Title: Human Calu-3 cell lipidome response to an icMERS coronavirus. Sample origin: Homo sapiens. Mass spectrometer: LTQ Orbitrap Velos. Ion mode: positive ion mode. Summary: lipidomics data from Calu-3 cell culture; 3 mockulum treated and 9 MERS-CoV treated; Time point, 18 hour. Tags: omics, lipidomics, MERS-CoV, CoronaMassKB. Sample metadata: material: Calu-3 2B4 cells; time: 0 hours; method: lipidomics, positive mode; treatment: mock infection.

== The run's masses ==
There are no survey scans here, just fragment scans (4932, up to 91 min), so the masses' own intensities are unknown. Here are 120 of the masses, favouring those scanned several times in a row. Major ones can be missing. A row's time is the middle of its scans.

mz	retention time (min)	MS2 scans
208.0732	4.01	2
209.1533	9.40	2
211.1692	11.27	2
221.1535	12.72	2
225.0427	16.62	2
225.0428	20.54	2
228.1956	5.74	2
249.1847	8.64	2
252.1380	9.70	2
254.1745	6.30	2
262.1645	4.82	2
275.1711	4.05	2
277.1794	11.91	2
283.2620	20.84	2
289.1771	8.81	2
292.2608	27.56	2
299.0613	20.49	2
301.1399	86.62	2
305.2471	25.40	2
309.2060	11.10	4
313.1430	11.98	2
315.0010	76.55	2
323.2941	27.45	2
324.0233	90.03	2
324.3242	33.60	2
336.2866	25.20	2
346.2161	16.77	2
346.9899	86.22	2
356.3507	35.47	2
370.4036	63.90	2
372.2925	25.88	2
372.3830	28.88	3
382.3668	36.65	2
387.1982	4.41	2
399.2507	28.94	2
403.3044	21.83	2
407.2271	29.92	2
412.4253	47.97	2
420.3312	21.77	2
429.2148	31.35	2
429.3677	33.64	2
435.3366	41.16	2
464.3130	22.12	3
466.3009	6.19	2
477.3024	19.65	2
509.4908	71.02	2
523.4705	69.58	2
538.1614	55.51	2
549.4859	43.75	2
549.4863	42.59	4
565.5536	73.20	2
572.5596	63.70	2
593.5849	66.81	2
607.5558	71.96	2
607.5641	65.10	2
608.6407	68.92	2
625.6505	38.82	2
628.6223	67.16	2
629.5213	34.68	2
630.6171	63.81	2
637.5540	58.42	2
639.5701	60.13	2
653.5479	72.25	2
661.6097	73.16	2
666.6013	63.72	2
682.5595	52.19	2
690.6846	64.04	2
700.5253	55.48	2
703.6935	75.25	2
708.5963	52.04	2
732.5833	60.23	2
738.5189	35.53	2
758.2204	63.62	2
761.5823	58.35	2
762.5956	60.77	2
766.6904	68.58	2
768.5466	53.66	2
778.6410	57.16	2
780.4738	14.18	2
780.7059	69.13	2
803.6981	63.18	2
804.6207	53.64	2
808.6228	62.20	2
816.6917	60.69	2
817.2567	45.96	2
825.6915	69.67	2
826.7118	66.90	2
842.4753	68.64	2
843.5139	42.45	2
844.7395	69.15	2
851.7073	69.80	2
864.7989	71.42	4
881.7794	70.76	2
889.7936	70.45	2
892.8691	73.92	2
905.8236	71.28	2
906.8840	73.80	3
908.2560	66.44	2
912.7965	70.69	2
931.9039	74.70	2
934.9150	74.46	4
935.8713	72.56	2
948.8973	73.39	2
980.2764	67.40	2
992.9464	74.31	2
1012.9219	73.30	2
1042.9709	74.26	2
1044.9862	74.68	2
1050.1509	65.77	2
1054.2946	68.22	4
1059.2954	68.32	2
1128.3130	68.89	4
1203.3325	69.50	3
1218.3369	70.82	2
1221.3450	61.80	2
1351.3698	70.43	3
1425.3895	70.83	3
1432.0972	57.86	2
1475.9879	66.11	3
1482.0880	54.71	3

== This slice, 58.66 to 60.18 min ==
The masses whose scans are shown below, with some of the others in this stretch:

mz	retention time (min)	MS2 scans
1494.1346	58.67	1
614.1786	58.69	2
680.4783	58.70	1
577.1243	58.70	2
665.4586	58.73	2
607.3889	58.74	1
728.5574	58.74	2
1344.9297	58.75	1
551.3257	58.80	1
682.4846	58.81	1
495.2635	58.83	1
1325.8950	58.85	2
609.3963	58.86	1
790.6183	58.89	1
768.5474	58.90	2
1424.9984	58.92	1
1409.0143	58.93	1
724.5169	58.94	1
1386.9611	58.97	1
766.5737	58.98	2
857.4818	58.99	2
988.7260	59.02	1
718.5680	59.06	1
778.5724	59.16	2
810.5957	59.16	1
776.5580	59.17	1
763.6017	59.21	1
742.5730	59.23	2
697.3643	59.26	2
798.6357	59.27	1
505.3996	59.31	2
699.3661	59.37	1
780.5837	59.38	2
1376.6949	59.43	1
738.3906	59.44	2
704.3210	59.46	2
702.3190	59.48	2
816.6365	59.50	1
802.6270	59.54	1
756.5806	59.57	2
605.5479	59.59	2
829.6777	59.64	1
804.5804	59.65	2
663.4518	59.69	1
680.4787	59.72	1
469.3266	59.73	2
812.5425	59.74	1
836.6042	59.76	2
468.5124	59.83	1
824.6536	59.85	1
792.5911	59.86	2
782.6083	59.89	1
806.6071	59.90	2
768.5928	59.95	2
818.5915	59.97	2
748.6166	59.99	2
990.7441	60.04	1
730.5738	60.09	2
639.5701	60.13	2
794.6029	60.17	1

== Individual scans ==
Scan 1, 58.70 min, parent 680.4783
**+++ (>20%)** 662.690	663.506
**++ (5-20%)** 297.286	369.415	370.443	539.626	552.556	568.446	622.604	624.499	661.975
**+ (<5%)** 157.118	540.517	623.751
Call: Tentative composition C42H67NO4P+. Another ion of the same compound would help confirm this. Some main peaks are unassigned, so the spectrum may be mixed.

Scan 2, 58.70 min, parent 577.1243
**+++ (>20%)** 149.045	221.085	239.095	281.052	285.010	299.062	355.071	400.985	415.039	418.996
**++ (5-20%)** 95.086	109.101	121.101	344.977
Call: Fragments with one fitting formula: 121.101 C9H13+, 109.101 C8H13+, 95.086 C7H11+.

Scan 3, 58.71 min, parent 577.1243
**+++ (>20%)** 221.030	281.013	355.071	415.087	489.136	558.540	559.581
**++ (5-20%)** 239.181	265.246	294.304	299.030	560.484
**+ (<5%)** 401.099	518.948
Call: Likely siloxane background ion. This scan alone may not settle the call. Confidence 0.93.

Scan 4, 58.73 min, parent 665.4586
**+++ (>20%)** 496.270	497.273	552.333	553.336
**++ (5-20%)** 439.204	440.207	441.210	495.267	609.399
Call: Tentative composition C42H64O4P+. The selected precursor is its M+2 isotope peak.

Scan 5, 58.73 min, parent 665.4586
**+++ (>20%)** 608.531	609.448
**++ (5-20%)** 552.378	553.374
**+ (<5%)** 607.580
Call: Tentative composition C42H64O4P+. The selected precursor is its M+2 isotope peak.

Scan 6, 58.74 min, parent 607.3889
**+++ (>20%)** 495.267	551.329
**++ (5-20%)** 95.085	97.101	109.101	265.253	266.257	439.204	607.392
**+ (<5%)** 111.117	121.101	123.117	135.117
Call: Ion C38H56O4P+, likely [M+H]+ of C38H55O4P; structure open. Confidence 0.81.
Ranked candidates for C38H55O4P [M+H]+: CC(C)(C)c1ccc(OP(=O)(Oc2ccc(C(C)(C)C)cc2C(C)(C)C)Oc2ccc(C(C)(C)C)cc2C(C)(C)C)cc1 (in silico) 0.15 | (2-tert-butylphenyl) bis(2,4-ditert-butylphenyl) phosphate, CC(C)(C)c1ccc(OP(=O)(Oc2ccccc2C(C)(C)C)Oc2ccc(C(C)(C)C)cc2C(C)(C)C)c(C(C)(C)C)c1 0.06 | other 0.79
Peak assignments: m/z 607.392 precursor | m/z 551.329 C34H48O4P+ (C4H8 lost) | m/z 495.267 C30H40O4P+ | m/z 439.204 C26H32O4P+ | m/z 265.253 C18H33O+ | m/z 135.117 C10H15+ | m/z 123.117 C9H15+ | m/z 121.101 C9H13+ | m/z 111.117 C8H15+ | m/z 109.101 C8H13+ | m/z 97.101 C7H13+ | m/z 95.085 C7H11+

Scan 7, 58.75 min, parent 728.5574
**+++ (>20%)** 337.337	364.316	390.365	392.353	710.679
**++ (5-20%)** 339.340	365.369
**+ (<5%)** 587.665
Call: Tentative composition C41H79NO7P+. This scan alone may not settle the call.

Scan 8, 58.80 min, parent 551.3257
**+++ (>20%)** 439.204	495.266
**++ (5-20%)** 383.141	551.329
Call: [M+H]+ of C34H47O4P; best candidate, uncertain: bis(2,4-ditert-butylphenyl) phenyl phosphate, CC(C)(C)c1ccc(OP(=O)(Oc2ccccc2)Oc2ccc(C(C)(C)C)cc2C(C)(C)C)c(C(C)(C)C)c1. Confidence 0.54. Likely class: Organic phosphoric acids and derivatives.
Ranked candidates for C34H47O4P [M+H]+: bis(2,4-ditert-butylphenyl) phenyl phosphate, CC(C)(C)c1ccc(OP(=O)(Oc2ccccc2)Oc2ccc(C(C)(C)C)cc2C(C)(C)C)c(C(C)(C)C)c1 0.54 | other 0.46
Peak assignments: m/z 551.329 precursor | m/z 495.266 C30H40O4P+ (C4H8 lost) | m/z 439.204 C26H32O4P+ | m/z 383.141 C22H24O4P+

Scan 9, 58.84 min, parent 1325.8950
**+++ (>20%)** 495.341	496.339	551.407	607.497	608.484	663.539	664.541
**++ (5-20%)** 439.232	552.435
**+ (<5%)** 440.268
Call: Tentative composition C84H127O8P2+. Another ion of the same compound would help confirm this. Some main peaks are unassigned, so the spectrum may be mixed.

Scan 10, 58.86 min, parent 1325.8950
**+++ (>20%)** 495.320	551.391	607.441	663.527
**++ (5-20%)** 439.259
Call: Composition C84H127O8P2+; not identified further. Another ion of the same compound would help confirm this. Some main peaks are unassigned, so the spectrum may be mixed.

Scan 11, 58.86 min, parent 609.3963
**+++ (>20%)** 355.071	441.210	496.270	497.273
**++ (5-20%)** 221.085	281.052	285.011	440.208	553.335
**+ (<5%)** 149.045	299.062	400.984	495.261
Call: Likely siloxane background ion. Confidence 0.95.

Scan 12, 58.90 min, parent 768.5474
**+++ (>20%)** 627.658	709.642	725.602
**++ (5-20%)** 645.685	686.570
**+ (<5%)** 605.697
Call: Composition C41H80NNaO8P+; not identified further. This scan alone may not settle the call. Some main peaks are unassigned, so the spectrum may be mixed.

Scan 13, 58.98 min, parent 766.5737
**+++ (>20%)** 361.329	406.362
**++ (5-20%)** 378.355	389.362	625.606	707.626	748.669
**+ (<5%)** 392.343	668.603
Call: Tentative composition C44H81NO7P+. This scan alone may not settle the call.

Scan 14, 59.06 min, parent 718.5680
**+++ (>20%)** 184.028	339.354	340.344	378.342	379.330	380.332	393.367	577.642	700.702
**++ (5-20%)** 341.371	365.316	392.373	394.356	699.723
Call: Tentative composition C40H81NO7P+. This scan alone may not settle the call.

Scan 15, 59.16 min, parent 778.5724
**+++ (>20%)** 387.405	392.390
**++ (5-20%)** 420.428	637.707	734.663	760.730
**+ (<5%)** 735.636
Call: Tentative composition C45H81NO7P+. Confidence 0.51.
Peak assignments: m/z 392.390 C26H50NO+

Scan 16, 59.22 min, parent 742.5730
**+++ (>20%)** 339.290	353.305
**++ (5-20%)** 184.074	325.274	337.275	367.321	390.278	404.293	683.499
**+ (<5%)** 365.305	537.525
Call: Tentative composition C42H81NO7P+.
Peak assignments: m/z 683.499 C39H72O7P+ (C3H9N lost) | m/z 537.525 C35H69O3+ | m/z 367.321 C23H43O3+ | m/z 365.305 C23H41O3+ | m/z 353.305 C22H41O3+ | m/z 339.290 C21H39O3+ | m/z 337.275 C21H37O3+ | m/z 325.274 C20H37O3+ | m/z 184.074 C5H15NO4P+

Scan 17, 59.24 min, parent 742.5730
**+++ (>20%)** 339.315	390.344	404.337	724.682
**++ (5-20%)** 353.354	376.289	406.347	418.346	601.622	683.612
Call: Tentative composition C42H81NO7P+.

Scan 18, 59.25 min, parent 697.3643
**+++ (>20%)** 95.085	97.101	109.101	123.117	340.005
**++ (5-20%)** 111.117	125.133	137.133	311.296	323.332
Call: Fragments with one fitting formula: 137.133 C10H17+, 125.133 C9H17+, 123.117 C9H15+, 111.117 C8H15+, 109.101 C8H13+, 97.101 C7H13+, 95.085 C7H11+.

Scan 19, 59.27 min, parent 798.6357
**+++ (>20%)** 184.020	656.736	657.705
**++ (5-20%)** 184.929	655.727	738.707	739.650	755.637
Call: Tentative composition C46H89NO7P+. This scan alone may not settle the call. Some main peaks are unassigned, so the spectrum may be mixed.

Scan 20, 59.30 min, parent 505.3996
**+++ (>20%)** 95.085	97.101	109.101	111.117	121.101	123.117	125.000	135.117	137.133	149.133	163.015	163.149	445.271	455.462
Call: Fragments with one fitting formula: 163.149 C12H19+, 149.133 C11H17+, 137.133 C10H17+, 135.117 C10H15+, 123.117 C9H15+, 121.101 C9H13+, 111.117 C8H15+, 109.101 C8H13+, 97.101 C7H13+, 95.085 C7H11+. Tentative formulas, best first: C28H58O5P+, score 0.10.

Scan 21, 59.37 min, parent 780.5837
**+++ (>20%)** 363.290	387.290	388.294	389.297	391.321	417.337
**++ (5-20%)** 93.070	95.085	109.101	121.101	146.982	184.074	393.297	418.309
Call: Tentative composition C45H83NO7P+. This scan alone may not settle the call. Confidence 0.62.
Peak assignments: m/z 417.337 C27H45O3+ | m/z 391.321 C25H43O3+ | m/z 387.290 C25H39O3+ | m/z 363.290 C23H39O3+ | m/z 184.074 C5H15NO4P+ | m/z 121.101 C9H13+ | m/z 109.101 C8H13+ | m/z 95.085 C7H11+ | m/z 93.070 C7H9+

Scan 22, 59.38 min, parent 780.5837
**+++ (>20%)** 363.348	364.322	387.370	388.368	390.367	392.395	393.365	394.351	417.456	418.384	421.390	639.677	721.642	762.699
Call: Tentative composition C45H83NO7P+. This scan alone may not settle the call.

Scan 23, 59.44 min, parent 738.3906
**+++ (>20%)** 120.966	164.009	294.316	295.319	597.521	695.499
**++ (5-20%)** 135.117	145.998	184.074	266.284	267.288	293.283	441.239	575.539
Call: Fragments with one fitting formula: 135.117 C10H15+.

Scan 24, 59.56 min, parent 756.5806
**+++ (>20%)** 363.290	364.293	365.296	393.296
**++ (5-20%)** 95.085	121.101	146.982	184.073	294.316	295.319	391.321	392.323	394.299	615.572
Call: Fragments with one fitting formula: 121.101 C9H13+, 95.085 C7H11+.

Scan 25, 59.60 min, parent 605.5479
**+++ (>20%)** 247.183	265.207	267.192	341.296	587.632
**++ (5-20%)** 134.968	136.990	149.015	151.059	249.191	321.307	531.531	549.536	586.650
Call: Composition C39H73O4+; not identified further. This scan alone may not settle the call. Some main peaks are unassigned, so the spectrum may be mixed.

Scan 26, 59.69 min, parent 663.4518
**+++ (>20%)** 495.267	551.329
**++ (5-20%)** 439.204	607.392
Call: [M+H]+ of C42H63O4P; probably Tris(2,4-di-tert-butylphenyl)phosphate, CC(C)(C)c1ccc(OP(=O)(Oc2ccc(C(C)(C)C)cc2C(C)(C)C)Oc2ccc(C(C)(C)C)cc2C(C)(C)C)c(C(C)(C)C)c1 or a near isomer. Confidence 0.75.
Ranked candidates for C42H63O4P [M+H]+: Tris(2,4-di-tert-butylphenyl)phosphate, CC(C)(C)c1ccc(OP(=O)(Oc2ccc(C(C)(C)C)cc2C(C)(C)C)Oc2ccc(C(C)(C)C)cc2C(C)(C)C)c(C(C)(C)C)c1 0.40 | tris(3,5-ditert-butylphenyl) phosphate, CC(C)(C)c1cc(OP(=O)(Oc2cc(C(C)(C)C)cc(C(C)(C)C)c2)Oc2cc(C(C)(C)C)cc(C(C)(C)C)c2)cc(C(C)(C)C)c1 0.04 | other 0.56
Peak assignments: m/z 607.392 C38H56O4P+ (C4H8 lost) | m/z 551.329 C34H48O4P+ | m/z 495.267 C30H40O4P+ | m/z 439.204 C26H32O4P+

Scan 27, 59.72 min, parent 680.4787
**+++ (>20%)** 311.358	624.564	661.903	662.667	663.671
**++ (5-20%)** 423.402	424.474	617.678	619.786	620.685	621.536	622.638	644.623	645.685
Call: Tentative composition C42H67NO4P+. Another ion of the same compound would help confirm this.

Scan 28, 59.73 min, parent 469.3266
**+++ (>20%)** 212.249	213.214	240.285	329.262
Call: Tentative composition C28H46NaO4+. Another ion of the same compound would help confirm this.

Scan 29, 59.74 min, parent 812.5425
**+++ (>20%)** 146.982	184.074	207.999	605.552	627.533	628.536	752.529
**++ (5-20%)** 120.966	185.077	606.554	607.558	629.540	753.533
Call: Probably PS 38:4, C44H78NO10P, as [M+H]+. Confidence 0.90.
Peak assignments: m/z 753.533 C42H76NO8P+• | m/z 627.533 C41H71O4+ | m/z 605.552 C39H73O4+ | m/z 184.074 C5H15NO4P+

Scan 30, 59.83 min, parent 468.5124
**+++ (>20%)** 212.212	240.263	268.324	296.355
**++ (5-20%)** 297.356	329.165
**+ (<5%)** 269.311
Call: Tentative composition C31H66NO+. This scan alone may not settle the call. Some main peaks are unassigned, so the spectrum may be mixed.

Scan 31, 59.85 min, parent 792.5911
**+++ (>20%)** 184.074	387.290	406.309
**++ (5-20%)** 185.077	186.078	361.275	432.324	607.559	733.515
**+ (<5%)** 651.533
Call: Tentative composition C46H83NO7P+. Confidence 0.80. Likely class: Glycerophospholipids.
Peak assignments: m/z 733.515 C43H74O7P+ (C3H9N lost) | m/z 387.290 C25H39O3+ | m/z 361.275 C23H37O3+ | m/z 184.074 C5H15NO4P+

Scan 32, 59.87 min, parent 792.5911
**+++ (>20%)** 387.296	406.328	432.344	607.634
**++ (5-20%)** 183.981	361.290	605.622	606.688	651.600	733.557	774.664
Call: Tentative composition C46H83NO7P+. This scan alone may not settle the call.

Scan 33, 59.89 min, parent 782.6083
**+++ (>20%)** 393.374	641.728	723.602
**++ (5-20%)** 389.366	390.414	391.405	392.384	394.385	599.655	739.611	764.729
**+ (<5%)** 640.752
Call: Tentative composition C45H85NO7P+. This scan alone may not settle the call.

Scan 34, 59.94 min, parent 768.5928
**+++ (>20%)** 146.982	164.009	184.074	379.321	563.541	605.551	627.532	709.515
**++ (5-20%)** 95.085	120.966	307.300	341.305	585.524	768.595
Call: Fragments with one fitting formula: 95.085 C7H11+.

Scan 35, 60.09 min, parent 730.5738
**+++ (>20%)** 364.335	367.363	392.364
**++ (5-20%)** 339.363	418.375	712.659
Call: Composition C41H81NO7P+; not identified further. Confidence 0.97. Likely class: Glycerophospholipids. This scan alone may not settle the call.
Peak assignments: m/z 339.363 C23H47O+

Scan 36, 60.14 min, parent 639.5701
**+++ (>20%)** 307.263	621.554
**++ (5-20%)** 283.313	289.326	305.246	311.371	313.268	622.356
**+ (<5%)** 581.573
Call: Tentative composition C43H75O3+.
Peak assignments: m/z 307.263 C20H35O2+ | m/z 305.246 C20H33O2+

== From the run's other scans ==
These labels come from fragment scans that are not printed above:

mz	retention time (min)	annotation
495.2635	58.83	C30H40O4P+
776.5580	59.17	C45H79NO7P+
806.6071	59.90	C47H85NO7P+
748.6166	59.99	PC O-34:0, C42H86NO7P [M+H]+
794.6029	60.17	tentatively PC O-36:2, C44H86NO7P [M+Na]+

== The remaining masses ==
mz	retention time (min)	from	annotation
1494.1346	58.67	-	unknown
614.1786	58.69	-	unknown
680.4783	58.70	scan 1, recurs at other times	tentatively C42H67NO4P+ (the spectrum may be mixed) (perhaps background, or a peak's tail)
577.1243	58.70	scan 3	probably a siloxane background ion
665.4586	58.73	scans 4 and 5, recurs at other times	perhaps an isotope peak of C42H64O4P+ (perhaps background, or a peak's tail)
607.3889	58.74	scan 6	probably C38H55O4P [M+H]+
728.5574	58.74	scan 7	tentatively C41H79NO7P+
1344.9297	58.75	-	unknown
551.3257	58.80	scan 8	tentatively bis(2,4-ditert-butylphenyl) phenyl phosphate, C34H47O4P [M+H]+, usually a lab contaminant
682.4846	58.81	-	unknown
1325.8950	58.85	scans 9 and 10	tentatively C84H127O8P2+ (the spectrum may be mixed)
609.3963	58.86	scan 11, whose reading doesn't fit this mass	unknown
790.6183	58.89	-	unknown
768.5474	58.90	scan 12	probably C41H80NNaO8P+ (the spectrum may be mixed)
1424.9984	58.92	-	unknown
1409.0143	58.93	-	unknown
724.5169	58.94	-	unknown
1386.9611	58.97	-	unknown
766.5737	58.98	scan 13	tentatively C44H81NO7P+
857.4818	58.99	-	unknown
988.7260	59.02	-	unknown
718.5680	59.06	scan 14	tentatively C40H81NO7P+
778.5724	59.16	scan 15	tentatively C45H81NO7P+
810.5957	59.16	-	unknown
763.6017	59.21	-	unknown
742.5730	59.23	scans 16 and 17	tentatively C42H81NO7P+
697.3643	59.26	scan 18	unknown
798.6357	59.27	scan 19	tentatively C46H89NO7P+ (the spectrum may be mixed)
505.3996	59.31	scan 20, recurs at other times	unknown (perhaps background, or a peak's tail)
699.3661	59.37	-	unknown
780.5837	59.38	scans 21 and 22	tentatively C45H83NO7P+
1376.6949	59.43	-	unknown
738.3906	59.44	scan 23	unknown
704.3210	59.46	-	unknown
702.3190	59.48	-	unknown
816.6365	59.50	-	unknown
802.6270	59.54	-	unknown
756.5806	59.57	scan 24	unknown
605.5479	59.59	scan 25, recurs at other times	probably C39H73O4+ (the spectrum may be mixed) (perhaps background, or a peak's tail)
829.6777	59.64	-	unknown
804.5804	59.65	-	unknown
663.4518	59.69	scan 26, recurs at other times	likely Tris(2,4-di-tert-butylphenyl)phosphate or an isomer, C42H63O4P [M+H]+, usually a lab contaminant (perhaps background, or a peak's tail)
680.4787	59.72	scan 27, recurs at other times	tentatively C42H67NO4P+ (perhaps background, or a peak's tail)
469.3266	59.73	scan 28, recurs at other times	tentatively C28H46NaO4+ (perhaps background, or a peak's tail)
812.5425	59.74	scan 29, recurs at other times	likely PS 38:4, C44H78NO10P [M+H]+ (perhaps background, or a peak's tail)
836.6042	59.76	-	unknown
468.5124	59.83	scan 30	tentatively C31H66NO+ (the spectrum may be mixed)
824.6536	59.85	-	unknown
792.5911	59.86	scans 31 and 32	tentatively C46H83NO7P+
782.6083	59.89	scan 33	tentatively C45H85NO7P+
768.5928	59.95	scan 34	unknown
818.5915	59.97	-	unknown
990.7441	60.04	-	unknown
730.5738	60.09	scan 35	probably C41H81NO7P+
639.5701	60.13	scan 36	tentatively C43H75O3+